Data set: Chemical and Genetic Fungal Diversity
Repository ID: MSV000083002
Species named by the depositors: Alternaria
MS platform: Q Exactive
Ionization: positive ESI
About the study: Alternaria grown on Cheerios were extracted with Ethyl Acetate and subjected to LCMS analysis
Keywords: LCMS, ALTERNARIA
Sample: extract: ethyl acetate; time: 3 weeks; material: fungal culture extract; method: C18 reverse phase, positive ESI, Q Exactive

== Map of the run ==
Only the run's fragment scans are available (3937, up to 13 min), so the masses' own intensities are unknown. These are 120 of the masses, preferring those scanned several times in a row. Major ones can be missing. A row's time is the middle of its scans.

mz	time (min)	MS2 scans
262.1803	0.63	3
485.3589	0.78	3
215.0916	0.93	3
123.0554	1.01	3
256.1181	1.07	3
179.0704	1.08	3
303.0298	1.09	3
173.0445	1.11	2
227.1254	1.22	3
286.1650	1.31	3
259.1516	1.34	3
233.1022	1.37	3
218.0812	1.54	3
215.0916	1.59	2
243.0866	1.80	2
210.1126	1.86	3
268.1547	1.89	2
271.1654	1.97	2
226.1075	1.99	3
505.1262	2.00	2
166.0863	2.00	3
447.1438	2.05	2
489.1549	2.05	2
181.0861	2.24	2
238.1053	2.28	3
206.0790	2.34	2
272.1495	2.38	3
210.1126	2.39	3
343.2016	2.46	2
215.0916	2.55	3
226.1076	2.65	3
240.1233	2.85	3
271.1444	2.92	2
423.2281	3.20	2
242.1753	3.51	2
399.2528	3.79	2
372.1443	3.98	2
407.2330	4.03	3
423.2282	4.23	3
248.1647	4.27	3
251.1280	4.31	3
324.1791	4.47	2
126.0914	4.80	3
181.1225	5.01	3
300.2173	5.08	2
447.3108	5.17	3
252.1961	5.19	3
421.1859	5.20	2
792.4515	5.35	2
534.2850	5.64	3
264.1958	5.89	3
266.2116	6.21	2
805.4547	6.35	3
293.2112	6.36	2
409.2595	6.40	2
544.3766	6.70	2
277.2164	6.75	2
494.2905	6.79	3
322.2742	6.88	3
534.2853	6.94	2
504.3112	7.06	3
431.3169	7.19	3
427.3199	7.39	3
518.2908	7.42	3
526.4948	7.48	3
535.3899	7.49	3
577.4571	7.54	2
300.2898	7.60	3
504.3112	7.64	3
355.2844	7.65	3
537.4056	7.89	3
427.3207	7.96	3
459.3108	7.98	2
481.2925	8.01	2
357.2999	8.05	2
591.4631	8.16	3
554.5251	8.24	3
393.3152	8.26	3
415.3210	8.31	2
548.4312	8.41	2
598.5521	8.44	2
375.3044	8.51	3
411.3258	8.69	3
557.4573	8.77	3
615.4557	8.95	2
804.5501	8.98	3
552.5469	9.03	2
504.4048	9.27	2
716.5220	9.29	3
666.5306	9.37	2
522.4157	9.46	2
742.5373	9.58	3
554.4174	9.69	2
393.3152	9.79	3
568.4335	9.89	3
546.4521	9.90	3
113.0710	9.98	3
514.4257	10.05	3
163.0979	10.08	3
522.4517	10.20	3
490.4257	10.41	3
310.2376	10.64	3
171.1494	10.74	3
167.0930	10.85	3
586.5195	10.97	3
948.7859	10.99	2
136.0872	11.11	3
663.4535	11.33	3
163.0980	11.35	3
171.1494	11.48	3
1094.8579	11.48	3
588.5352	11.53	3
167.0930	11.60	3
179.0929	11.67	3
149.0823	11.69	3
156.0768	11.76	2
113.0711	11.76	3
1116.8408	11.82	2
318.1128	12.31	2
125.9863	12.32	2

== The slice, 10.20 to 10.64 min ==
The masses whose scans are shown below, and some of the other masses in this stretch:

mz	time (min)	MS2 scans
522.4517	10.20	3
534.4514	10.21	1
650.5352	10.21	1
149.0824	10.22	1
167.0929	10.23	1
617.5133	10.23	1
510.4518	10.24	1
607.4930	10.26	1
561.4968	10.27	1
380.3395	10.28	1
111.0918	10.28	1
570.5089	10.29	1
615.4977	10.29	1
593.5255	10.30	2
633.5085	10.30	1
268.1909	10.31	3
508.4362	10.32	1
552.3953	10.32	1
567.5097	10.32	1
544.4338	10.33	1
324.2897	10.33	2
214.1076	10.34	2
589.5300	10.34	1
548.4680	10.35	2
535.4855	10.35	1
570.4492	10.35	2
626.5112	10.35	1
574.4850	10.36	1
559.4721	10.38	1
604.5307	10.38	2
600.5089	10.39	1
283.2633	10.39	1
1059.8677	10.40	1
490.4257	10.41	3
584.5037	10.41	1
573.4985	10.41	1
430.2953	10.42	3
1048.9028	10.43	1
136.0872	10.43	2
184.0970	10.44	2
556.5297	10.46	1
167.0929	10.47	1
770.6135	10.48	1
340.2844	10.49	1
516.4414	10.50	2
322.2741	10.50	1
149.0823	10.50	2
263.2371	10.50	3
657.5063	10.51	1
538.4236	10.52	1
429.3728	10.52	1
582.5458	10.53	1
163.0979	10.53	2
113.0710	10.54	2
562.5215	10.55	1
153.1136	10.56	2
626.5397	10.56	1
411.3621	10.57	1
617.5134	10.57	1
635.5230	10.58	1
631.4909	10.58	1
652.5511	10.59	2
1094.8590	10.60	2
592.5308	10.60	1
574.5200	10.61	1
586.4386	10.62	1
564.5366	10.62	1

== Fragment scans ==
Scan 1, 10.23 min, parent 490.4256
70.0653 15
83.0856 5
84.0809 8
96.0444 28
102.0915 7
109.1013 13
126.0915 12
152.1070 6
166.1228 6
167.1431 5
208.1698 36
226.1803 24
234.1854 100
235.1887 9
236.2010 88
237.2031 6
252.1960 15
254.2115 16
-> Tentative composition C31H56NO3+.
Peaks:
  70.0653: C4H8N+
  83.0856: C6H11+
  84.0809: C5H10N+
  96.0444: C5H6NO+
  102.0915: C5H12NO+
  109.1013: C8H13+
  126.0915: C7H12NO+
  152.1070: C9H14NO+
  166.1228: C10H16NO+
  167.1431: C11H19O+
  208.1698: C13H22NO+
  226.1803: C13H24NO2+
  234.1854: C15H24NO+
  236.2010: C15H26NO+
  252.1960: C15H26NO2+
  254.2115: C15H28NO2+

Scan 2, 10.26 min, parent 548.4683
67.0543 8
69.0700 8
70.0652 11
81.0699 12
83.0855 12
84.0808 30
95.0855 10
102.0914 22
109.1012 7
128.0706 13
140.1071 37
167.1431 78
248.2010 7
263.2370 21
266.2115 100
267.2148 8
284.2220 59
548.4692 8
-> Composition C34H62NO4+; not identified further.
Peaks:
  67.0543: C5H7+
  69.0700: C5H9+
  70.0652: C4H8N+
  81.0699: C6H9+
  83.0855: C6H11+
  84.0808: C5H10N+
  95.0855: C7H11+
  102.0914: C5H12NO+
  109.1012: C8H13+
  128.0706: C6H10NO2+
  140.1071: C8H14NO+
  167.1431: C11H19O+
  248.2010: C16H26NO+
  263.2370: C18H31O+
  266.2115: C16H28NO2+
  284.2220: C16H30NO3+
  548.4692: C34H62NO4+ precursor

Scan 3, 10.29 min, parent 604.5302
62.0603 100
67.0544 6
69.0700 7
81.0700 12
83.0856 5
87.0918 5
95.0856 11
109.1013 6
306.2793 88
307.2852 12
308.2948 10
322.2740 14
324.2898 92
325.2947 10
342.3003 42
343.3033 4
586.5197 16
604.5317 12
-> C38H70NO4+; most likely C38H69NO4 as [M+H]+. No structure assigned.
Peaks:
  62.0603: C2H8NO+
  67.0544: C5H7+
  69.0700: C5H9+
  81.0700: C6H9+
  83.0856: C6H11+
  95.0856: C7H11+
  109.1013: C8H13+
  306.2793: C20H36NO+
  308.2948: C20H38NO+
  322.2740: C20H36NO2+
  324.2898: C20H38NO2+
  342.3003: C20H40NO3+
  586.5197: C38H68NO3+
  604.5317: C38H70NO4+ precursor

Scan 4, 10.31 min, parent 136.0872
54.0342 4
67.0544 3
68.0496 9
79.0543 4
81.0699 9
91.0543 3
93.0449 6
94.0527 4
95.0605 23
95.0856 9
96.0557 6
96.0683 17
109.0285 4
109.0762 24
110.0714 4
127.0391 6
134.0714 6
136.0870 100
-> Composition C7H10N3+; not identified further.
Peaks:
  54.0342: C3H4N+
  67.0544: C5H7+
  68.0496: C4H6N+
  79.0543: C6H7+
  81.0699: C6H9+
  93.0449: C5H5N2+
  94.0527: C5H6N2+•
  95.0605: C5H7N2+
  96.0557: C4H6N3+
  109.0762: C6H9N2+
  110.0714: C5H8N3+
  136.0870: C7H10N3+ precursor

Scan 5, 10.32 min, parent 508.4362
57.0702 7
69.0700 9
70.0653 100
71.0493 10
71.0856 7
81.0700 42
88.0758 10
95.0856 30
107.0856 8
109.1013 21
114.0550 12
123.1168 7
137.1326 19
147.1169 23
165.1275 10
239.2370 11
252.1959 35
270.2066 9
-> Composition C31H58NO4+; not identified further.
Peaks:
  57.0702: C4H9+
  69.0700: C5H9+
  70.0653: C4H8N+
  71.0493: C4H7O+
  71.0856: C5H11+
  81.0700: C6H9+
  88.0758: C4H10NO+
  95.0856: C7H11+
  107.0856: C8H11+
  109.1013: C8H13+
  114.0550: C5H8NO2+
  123.1168: C9H15+
  137.1326: C10H17+
  147.1169: C11H15+
  165.1275: C11H17O+
  239.2370: C16H31O+
  252.1959: C15H26NO2+
  270.2066: C15H28NO3+

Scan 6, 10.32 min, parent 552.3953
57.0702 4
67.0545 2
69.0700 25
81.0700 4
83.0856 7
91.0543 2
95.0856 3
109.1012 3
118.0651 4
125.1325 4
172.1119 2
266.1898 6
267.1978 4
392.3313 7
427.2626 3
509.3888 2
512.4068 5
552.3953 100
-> Tentative composition C37H50N3O+.
Peaks:
  57.0702: C4H9+
  67.0545: C5H7+
  69.0700: C5H9+
  81.0700: C6H9+
  83.0856: C6H11+
  91.0543: C7H7+
  95.0856: C7H11+
  109.1012: C8H13+
  118.0651: C8H8N+
  125.1325: C9H17+
  172.1119: C12H14N+
  266.1898: C19H24N+
  267.1978: C19H25N+•
  392.3313: C28H42N+
  427.2626: C28H33N3O+•
  509.3888: C36H49N2+
  552.3953: C37H50N3O+ precursor

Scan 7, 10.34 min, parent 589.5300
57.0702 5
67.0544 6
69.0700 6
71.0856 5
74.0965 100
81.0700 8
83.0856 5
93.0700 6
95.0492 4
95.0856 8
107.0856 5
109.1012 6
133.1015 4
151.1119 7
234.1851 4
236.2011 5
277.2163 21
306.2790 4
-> Tentative composition C37H69N2O3+. This ion alone may not settle the call.
Peaks:
  57.0702: C4H9+
  67.0544: C5H7+
  69.0700: C5H9+
  71.0856: C5H11+
  74.0965: C4H12N+
  81.0700: C6H9+
  83.0856: C6H11+
  93.0700: C7H9+
  95.0492: C6H7O+
  95.0856: C7H11+
  107.0856: C8H11+
  109.1012: C8H13+
  151.1119: C10H15O+
  234.1851: C15H24NO+
  236.2011: C15H26NO+
  277.2163: C18H29O2+
  306.2790: C20H36NO+

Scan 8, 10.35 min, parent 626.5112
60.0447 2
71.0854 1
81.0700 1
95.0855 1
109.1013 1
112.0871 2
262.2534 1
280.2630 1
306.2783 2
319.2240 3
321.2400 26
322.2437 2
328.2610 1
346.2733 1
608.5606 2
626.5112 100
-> Comes out with scan 3, and together they fit one molecule, C38H69NO4, as [M+H]+ there and [M+Na]+ here. So this ion is probably C38H69NNaO4+.
Peaks:
  60.0447: C2H6NO+
  81.0700: C6H9+
  95.0855: C7H11+
  109.1013: C8H13+
  262.2534: C18H32N+
  319.2240: C18H32NaO3+
  321.2400: C18H34NaO3+
  328.2610: C20H35NNaO+
  626.5112: C38H69NNaO4+ precursor

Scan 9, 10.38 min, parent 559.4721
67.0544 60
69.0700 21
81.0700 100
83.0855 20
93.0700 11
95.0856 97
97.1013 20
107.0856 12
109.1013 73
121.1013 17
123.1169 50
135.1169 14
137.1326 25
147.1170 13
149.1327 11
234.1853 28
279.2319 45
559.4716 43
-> Tentative composition C36H63O4+.
Peaks:
  67.0544: C5H7+
  69.0700: C5H9+
  81.0700: C6H9+
  83.0855: C6H11+
  93.0700: C7H9+
  95.0856: C7H11+
  97.1013: C7H13+
  107.0856: C8H11+
  109.1013: C8H13+
  121.1013: C9H13+
  123.1169: C9H15+
  135.1169: C10H15+
  137.1326: C10H17+
  147.1170: C11H15+
  149.1327: C11H17+
  279.2319: C18H31O2+
  559.4716: C36H63O4+ precursor

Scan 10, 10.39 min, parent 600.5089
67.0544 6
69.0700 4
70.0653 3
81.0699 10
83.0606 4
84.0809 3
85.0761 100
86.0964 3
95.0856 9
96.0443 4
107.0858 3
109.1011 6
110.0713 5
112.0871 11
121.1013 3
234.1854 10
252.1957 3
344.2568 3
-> Small ions: 112.0871 C5H10N3+, 110.0713 C5H8N3+, 109.1011 C8H13+, 95.0856 C7H11+, 85.0761 C4H9N2+, 81.0699 C6H9+, 67.0544 C5H7+.

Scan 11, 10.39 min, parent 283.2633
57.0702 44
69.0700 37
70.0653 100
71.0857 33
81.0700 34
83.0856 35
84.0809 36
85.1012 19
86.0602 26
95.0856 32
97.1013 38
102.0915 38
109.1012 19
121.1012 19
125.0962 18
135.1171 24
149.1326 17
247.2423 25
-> Precursor loses 2 H2O to 247.2423. Small ions: 125.0962 C8H13O+, 109.1012 C8H13+, 97.1013 C7H13+, 95.0856 C7H11+, 85.1012 C6H13+, 83.0856 C6H11+, 81.0700 C6H9+, 71.0857 C5H11+, 70.0653 C4H8N+, 69.0700 C5H9+, 57.0702 C4H9+.

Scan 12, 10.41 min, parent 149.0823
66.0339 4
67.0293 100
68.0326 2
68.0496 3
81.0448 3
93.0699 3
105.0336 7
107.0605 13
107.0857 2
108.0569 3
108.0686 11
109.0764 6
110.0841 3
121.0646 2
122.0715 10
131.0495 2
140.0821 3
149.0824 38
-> Composition C7H9N4+; not identified further.
Peaks:
  66.0339: C4H4N+
  67.0293: C3H3N2+
  107.0605: C6H7N2+
  108.0686: C6H8N2+•
  109.0764: C6H9N2+
  122.0715: C6H8N3+
  149.0824: C7H9N4+ precursor

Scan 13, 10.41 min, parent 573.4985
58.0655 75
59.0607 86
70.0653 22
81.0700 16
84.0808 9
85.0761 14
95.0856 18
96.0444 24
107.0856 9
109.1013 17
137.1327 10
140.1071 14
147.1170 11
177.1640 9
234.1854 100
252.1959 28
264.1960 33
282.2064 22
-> Small ions: 147.1170 C11H15+, 140.1071 C8H14NO+, 137.1327 C10H17+, 109.1013 C8H13+, 107.0856 C8H11+, 96.0444 C5H6NO+, 95.0856 C7H11+, 85.0761 C4H9N2+, 84.0808 C5H10N+, 81.0700 C6H9+, 70.0653 C4H8N+, 59.0607 C2H7N2+, 58.0655 C3H8N+. Tentative formulas, best first: C36H65N2O3+ 0.44.

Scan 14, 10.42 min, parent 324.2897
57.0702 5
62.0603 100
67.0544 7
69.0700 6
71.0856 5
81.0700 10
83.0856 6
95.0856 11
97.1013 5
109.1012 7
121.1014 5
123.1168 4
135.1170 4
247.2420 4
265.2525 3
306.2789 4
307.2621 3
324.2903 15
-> Composition C20H38NO2+; not identified further. Likely class: Organonitrogen compounds.
Peaks:
  57.0702: C4H9+
  62.0603: C2H8NO+
  67.0544: C5H7+
  69.0700: C5H9+
  71.0856: C5H11+
  81.0700: C6H9+
  83.0856: C6H11+
  95.0856: C7H11+
  97.1013: C7H13+
  109.1012: C8H13+
  121.1014: C9H13+
  247.2420: C18H31+
  306.2789: C20H36NO+
  324.2903: C20H38NO2+ precursor

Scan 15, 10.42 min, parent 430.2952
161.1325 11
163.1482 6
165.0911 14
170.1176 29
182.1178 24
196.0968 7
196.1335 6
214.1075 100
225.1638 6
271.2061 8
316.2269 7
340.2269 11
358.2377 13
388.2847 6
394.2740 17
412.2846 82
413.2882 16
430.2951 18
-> Level 2: C26H39NO4 | [M+H]+ | CCC(C)c1c(O)c(C(=O)C2C3C(C)CC(C)CC3C=CC2C2(C)OC2C)c(O)n1C.
Peaks:
  161.1325: C12H17+
  163.1482: C12H19+
  170.1176: C9H16NO2+
  182.1178: C10H16NO2+
  196.0968: C10H14NO3+
  196.1335: C11H18NO2+
  214.1075: C10H16NO4+
  225.1638: C17H21+
  316.2269: C20H30NO2+
  340.2269: C22H30NO2+
  358.2377: C22H32NO3+
  388.2847: C24H38NO3+
  394.2740: C26H36NO2+
  412.2846: C26H38NO3+
  430.2951: C26H40NO4+ precursor

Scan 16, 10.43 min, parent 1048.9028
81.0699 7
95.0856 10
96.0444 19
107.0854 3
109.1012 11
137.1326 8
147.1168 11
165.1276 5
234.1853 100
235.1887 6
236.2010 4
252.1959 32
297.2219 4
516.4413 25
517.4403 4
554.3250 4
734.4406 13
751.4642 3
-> Tentative composition C66H118N3O6+. This ion alone may not settle the call.
Peaks:
  81.0699: C6H9+
  95.0856: C7H11+
  96.0444: C5H6NO+
  109.1012: C8H13+
  137.1326: C10H17+
  147.1168: C11H15+
  165.1276: C11H17O+
  234.1853: C15H24NO+
  252.1959: C15H26NO2+
  516.4413: C33H58NO3+

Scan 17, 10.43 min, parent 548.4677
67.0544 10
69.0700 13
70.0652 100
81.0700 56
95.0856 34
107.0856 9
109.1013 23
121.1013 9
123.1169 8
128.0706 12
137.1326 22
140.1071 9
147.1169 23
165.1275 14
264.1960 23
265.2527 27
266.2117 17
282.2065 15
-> Composition C34H62NO4+; not identified further.
Peaks:
  67.0544: C5H7+
  69.0700: C5H9+
  70.0652: C4H8N+
  81.0700: C6H9+
  95.0856: C7H11+
  107.0856: C8H11+
  109.1013: C8H13+
  121.1013: C9H13+
  123.1169: C9H15+
  128.0706: C6H10NO2+
  137.1326: C10H17+
  140.1071: C8H14NO+
  147.1169: C11H15+
  165.1275: C11H17O+
  264.1960: C16H26NO2+
  265.2527: C18H33O+
  266.2117: C16H28NO2+
  282.2065: C16H28NO3+

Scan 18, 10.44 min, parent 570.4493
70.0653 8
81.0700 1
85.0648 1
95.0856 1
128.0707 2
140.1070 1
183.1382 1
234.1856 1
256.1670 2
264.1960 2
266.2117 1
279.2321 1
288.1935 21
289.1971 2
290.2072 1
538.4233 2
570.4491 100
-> Composition C34H61NNaO4+; not identified further. This ion alone may not settle the call.
Peaks:
  70.0653: C4H8N+
  81.0700: C6H9+
  95.0856: C7H11+
  128.0707: C6H10NO2+
  140.1070: C8H14NO+
  183.1382: C11H19O2+
  256.1670: C15H23NNaO+
  264.1960: C16H26NO2+
  266.2117: C16H28NO2+
  288.1935: C16H27NNaO2+
  538.4233: C33H57NNaO3+
  570.4491: C34H61NNaO4+ precursor

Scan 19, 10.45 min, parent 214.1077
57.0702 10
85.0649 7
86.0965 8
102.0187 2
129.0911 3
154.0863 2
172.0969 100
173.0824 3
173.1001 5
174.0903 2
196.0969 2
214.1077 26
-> Composition C10H16NO4+; not identified further.
Peaks:
  57.0702: C4H9+
  85.0649: C5H9O+
  86.0965: C5H12N+
  172.0969: C8H14NO3+
  214.1077: C10H16NO4+ precursor

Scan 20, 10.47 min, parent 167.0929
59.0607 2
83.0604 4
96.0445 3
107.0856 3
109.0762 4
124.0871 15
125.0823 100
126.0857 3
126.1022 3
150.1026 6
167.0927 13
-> C7H11N4O+; most likely C7H10N4O as [M+H]+. No structure assigned. Likely class: Organonitrogen compounds.
Chance of each structure for C7H10N4O [M+H]+:
  CC(=O)Nc1nc(C)nc(C)n1 (in silico) 0.06
  CC(=O)Nc1nnc(C)c(C)n1 (in silico) 0.05
  N-[6-(methylamino)pyrimidin-4-yl]acetamide, CNc1cc(NC(C)=O)ncn1 0.04
  none of these 0.85
Peaks:
  83.0604: C4H7N2+
  109.0762: C6H9N2+
  124.0871: C6H10N3+
  125.0823: C5H9N4+
  167.0927: C7H11N4O+ precursor

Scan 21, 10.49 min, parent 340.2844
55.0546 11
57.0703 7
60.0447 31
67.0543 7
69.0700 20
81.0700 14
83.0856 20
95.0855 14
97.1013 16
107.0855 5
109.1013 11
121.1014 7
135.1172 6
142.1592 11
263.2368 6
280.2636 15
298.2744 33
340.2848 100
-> Composition C20H38NO3+; not identified further.
Peaks:
  55.0546: C4H7+
  57.0703: C4H9+
  60.0447: C2H6NO+
  67.0543: C5H7+
  69.0700: C5H9+
  81.0700: C6H9+
  83.0856: C6H11+
  95.0855: C7H11+
  97.1013: C7H13+
  107.0855: C8H11+
  109.1013: C8H13+
  121.1014: C9H13+
  135.1172: C10H15+
  142.1592: C9H20N+
  263.2368: C18H31O+
  280.2636: C18H34NO+
  298.2744: C18H36NO2+
  340.2848: C20H38NO3+ precursor

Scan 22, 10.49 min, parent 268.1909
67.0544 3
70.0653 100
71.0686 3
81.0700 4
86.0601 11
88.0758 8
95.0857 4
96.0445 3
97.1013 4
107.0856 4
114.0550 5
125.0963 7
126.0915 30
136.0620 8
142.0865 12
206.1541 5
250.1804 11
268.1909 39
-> Composition C15H26NO3+; not identified further.
Chance of each structure for C15H25NO3 [M+H]+:
  1-(2-hydroxypyrrolidin-1-yl)-2-methyldec-8-ene-1,3-dione, CC=CCCCCC(=O)C(C)C(=O)N1CCCC1O 0.08
  CC=CC(O)CCCC1OC2CCCN2C(=O)C1C 0.04
  none of these 0.88
Peaks:
  70.0653: C4H8N+
  81.0700: C6H9+
  86.0601: C4H8NO+
  88.0758: C4H10NO+
  97.1013: C7H13+
  114.0550: C5H8NO2+
  125.0963: C8H13O+
  126.0915: C7H12NO+
  142.0865: C7H12NO2+
  206.1541: C13H20NO+
  250.1804: C15H24NO2+
  268.1909: C15H26NO3+ precursor

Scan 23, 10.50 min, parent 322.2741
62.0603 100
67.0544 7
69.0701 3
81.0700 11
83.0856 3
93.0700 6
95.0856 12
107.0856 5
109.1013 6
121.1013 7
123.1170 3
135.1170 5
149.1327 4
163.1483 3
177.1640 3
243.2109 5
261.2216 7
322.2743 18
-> Composition C20H36NO2+; not identified further. Likely class: Organonitrogen compounds.
Peaks:
  62.0603: C2H8NO+
  67.0544: C5H7+
  81.0700: C6H9+
  93.0700: C7H9+
  95.0856: C7H11+
  107.0856: C8H11+
  109.1013: C8H13+
  121.1013: C9H13+
  135.1170: C10H15+
  243.2109: C18H27+
  261.2216: C18H29O+
  322.2743: C20H36NO2+ precursor

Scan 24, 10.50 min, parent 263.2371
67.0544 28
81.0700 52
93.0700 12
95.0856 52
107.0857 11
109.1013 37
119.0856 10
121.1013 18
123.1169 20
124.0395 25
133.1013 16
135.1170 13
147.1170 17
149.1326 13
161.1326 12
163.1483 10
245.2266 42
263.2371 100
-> Composition C18H31O+; not identified further.
Peaks:
  67.0544: C5H7+
  81.0700: C6H9+
  93.0700: C7H9+
  95.0856: C7H11+
  107.0857: C8H11+
  109.1013: C8H13+
  119.0856: C9H11+
  121.1013: C9H13+
  123.1169: C9H15+
  133.1013: C10H13+
  135.1170: C10H15+
  147.1170: C11H15+
  149.1326: C11H17+
  161.1326: C12H17+
  163.1483: C12H19+
  245.2266: C18H29+
  263.2371: C18H31O+ precursor

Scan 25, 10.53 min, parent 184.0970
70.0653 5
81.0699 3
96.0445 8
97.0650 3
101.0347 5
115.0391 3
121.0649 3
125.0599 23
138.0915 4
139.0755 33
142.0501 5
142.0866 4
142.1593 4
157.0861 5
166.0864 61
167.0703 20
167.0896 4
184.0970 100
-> C9H14NO3+; most likely C9H13NO3 as [M+H]+. No structure assigned.
Chance of each structure for C9H13NO3 [M+H]+:
  3-Aipta, CC(=O)C1=C(O)C(C(C)C)NC1=O 0.16
  none of these 0.84
Peaks:
  70.0653: C4H8N+
  81.0699: C6H9+
  96.0445: C5H6NO+
  97.0650: C6H9O+
  115.0391: C5H7O3+
  121.0649: C8H9O+
  125.0599: C7H9O2+
  138.0915: C8H12NO+
  139.0755: C8H11O2+
  142.0501: C6H8NO3+
  142.0866: C7H12NO2+
  157.0861: C8H13O3+
  166.0864: C9H12NO2+
  167.0703: C9H11O3+
  184.0970: C9H14NO3+ precursor

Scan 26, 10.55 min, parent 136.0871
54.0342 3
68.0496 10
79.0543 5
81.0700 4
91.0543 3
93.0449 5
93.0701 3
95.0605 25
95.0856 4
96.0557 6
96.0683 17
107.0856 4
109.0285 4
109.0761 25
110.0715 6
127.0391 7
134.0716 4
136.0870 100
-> Composition C7H10N3+; not identified further.
Peaks:
  54.0342: C3H4N+
  68.0496: C4H6N+
  79.0543: C6H7+
  81.0700: C6H9+
  93.0449: C5H5N2+
  95.0605: C5H7N2+
  96.0557: C4H6N3+
  109.0761: C6H9N2+
  110.0715: C5H8N3+
  136.0870: C7H10N3+ precursor

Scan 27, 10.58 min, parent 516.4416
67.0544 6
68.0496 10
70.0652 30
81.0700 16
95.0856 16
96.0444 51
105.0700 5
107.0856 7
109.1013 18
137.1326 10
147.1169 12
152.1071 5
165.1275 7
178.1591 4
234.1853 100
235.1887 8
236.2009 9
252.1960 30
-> Tentative composition C33H58NO3+.
Peaks:
  67.0544: C5H7+
  68.0496: C4H6N+
  70.0652: C4H8N+
  81.0700: C6H9+
  95.0856: C7H11+
  96.0444: C5H6NO+
  105.0700: C8H9+
  107.0856: C8H11+
  109.1013: C8H13+
  137.1326: C10H17+
  147.1169: C11H15+
  152.1071: C9H14NO+
  165.1275: C11H17O+
  234.1853: C15H24NO+
  236.2009: C15H26NO+
  252.1960: C15H26NO2+

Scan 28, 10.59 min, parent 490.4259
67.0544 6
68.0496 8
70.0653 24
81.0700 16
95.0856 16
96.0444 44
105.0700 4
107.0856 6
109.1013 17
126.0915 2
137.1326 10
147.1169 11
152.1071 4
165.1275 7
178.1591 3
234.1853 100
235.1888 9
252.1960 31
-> Composition C31H56NO3+; not identified further.
Peaks:
  67.0544: C5H7+
  68.0496: C4H6N+
  70.0653: C4H8N+
  81.0700: C6H9+
  95.0856: C7H11+
  96.0444: C5H6NO+
  105.0700: C8H9+
  107.0856: C8H11+
  109.1013: C8H13+
  137.1326: C10H17+
  147.1169: C11H15+
  152.1071: C9H14NO+
  165.1275: C11H17O+
  234.1853: C15H24NO+
  252.1960: C15H26NO2+

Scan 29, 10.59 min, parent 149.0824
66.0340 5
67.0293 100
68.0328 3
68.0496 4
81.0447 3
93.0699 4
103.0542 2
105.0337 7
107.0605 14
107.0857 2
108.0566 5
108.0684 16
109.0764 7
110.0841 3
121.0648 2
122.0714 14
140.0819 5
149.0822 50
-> C7H9N4+; most likely C7H8N4 as [M+H]+. No structure assigned.
Chance of each structure for C7H8N4 [M+H]+:
  (4,6-Dimethylpyrimidin-2-yl)cyanamide, Cc1cc(C)nc(NC#N)n1 0.17
  (2,6-dimethylpyrimidin-4-yl)cyanamide, Cc1cc(NC#N)nc(C)n1 0.10
  5,7-dimethyl-[1,2,4]triazolo[1,5-a]pyrimidine, Cc1cc(C)n2ncnc2n1 0.06
  none of these 0.67
Peaks:
  66.0340: C4H4N+
  67.0293: C3H3N2+
  68.0496: C4H6N+
  107.0605: C6H7N2+
  108.0566: C5H6N3+
  108.0684: C6H8N2+•
  109.0764: C6H9N2+
  122.0714: C6H8N3+
  149.0822: C7H9N4+ precursor

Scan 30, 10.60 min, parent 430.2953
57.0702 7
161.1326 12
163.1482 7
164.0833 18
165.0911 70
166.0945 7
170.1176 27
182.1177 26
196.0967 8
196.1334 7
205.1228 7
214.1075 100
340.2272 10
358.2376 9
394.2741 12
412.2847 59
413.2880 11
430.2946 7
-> C26H39NO4, [M+H]+: CCC(C)c1c(O)c(C(=O)C2C3C(C)CC(C)CC3C=CC2C2(C)OC2C)c(O)n1C or an isomer (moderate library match).
Peaks:
  57.0702: C4H9+
  161.1326: C12H17+
  163.1482: C12H19+
  170.1176: C9H16NO2+
  182.1177: C10H16NO2+
  196.0967: C10H14NO3+
  196.1334: C11H18NO2+
  214.1075: C10H16NO4+
  340.2272: C22H30NO2+
  358.2376: C22H32NO3+
  394.2741: C26H36NO2+
  412.2847: C26H38NO3+
  430.2946: C26H40NO4+ precursor

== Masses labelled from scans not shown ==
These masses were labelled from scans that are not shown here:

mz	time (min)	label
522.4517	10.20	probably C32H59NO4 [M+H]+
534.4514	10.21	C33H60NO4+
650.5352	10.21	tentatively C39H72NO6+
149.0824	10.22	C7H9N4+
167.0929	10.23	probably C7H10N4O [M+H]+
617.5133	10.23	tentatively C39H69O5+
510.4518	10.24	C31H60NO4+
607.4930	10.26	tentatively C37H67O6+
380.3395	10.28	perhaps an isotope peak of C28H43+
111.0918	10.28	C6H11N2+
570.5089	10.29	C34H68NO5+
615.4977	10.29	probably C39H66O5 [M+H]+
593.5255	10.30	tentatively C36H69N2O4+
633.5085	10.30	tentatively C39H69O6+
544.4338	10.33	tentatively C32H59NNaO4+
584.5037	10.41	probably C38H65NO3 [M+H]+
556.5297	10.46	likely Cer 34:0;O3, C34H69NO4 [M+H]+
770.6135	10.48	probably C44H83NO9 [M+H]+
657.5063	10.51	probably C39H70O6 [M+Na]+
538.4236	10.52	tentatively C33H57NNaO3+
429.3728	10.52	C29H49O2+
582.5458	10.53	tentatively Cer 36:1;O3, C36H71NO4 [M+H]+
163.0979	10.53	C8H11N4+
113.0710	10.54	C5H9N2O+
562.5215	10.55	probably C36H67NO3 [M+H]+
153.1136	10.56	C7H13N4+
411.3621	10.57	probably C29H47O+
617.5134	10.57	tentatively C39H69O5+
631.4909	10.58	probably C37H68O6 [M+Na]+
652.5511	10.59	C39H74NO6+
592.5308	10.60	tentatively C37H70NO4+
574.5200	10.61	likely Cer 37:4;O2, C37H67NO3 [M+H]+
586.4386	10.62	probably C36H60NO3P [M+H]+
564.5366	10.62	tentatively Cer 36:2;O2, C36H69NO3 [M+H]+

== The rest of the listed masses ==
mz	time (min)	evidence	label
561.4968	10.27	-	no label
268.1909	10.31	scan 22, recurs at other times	C15H26NO3+ (perhaps background, or a peak's tail)
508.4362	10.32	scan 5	C31H58NO4+
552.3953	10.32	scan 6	tentatively C37H50N3O+
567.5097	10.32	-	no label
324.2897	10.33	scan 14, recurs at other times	C20H38NO2+ (perhaps background, or a peak's tail)
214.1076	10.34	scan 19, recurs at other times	C10H16NO4+ (perhaps background, or a peak's tail)
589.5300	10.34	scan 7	tentatively C37H69N2O3+
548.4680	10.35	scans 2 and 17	C34H62NO4+
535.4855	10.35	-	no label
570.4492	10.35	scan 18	probably C34H61NNaO4+
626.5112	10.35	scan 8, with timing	probably [M+Na]+ of the molecule that gives 604.5307 (C38H69NO4)
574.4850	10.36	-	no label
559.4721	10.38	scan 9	tentatively C36H63O4+
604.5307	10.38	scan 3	probably C38H69NO4 [M+H]+
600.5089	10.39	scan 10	no label
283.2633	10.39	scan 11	no label
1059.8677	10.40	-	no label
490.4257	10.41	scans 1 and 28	tentatively C31H56NO3+
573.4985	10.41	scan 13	no label
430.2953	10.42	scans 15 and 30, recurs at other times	putatively CCC(C)c1c(O)c(C(=O)C2C3C(C)CC(C)CC3C=CC2C2(C)OC2C)c(O)n1C, C26H39NO4 [M+H]+ (perhaps background, or a peak's tail)
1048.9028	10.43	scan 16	tentatively C66H118N3O6+
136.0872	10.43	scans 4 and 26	C7H10N3+
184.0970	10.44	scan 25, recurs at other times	probably C9H13NO3 [M+H]+ (perhaps background, or a peak's tail)
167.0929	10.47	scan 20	probably C7H10N4O [M+H]+
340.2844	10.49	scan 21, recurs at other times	C20H38NO3+ (perhaps background, or a peak's tail)
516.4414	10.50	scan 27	tentatively C33H58NO3+
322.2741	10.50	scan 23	C20H36NO2+
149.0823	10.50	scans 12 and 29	probably C7H8N4 [M+H]+
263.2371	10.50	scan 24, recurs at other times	C18H31O+ (perhaps background, or a peak's tail)
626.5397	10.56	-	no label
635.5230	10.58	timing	probably [M+H]+ of the molecule that gives 657.5063 (C39H70O6)
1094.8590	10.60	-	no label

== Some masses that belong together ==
- At 10.38 min, 2 masses probably come from one molecule, C38H69NO4: 604.5307 [M+H]+ and 626.5112 [M+Na]+.
- At 10.51 min, 2 masses probably come from one molecule, C39H70O6: 657.5063 [M+Na]+ and 635.5230 [M+H]+.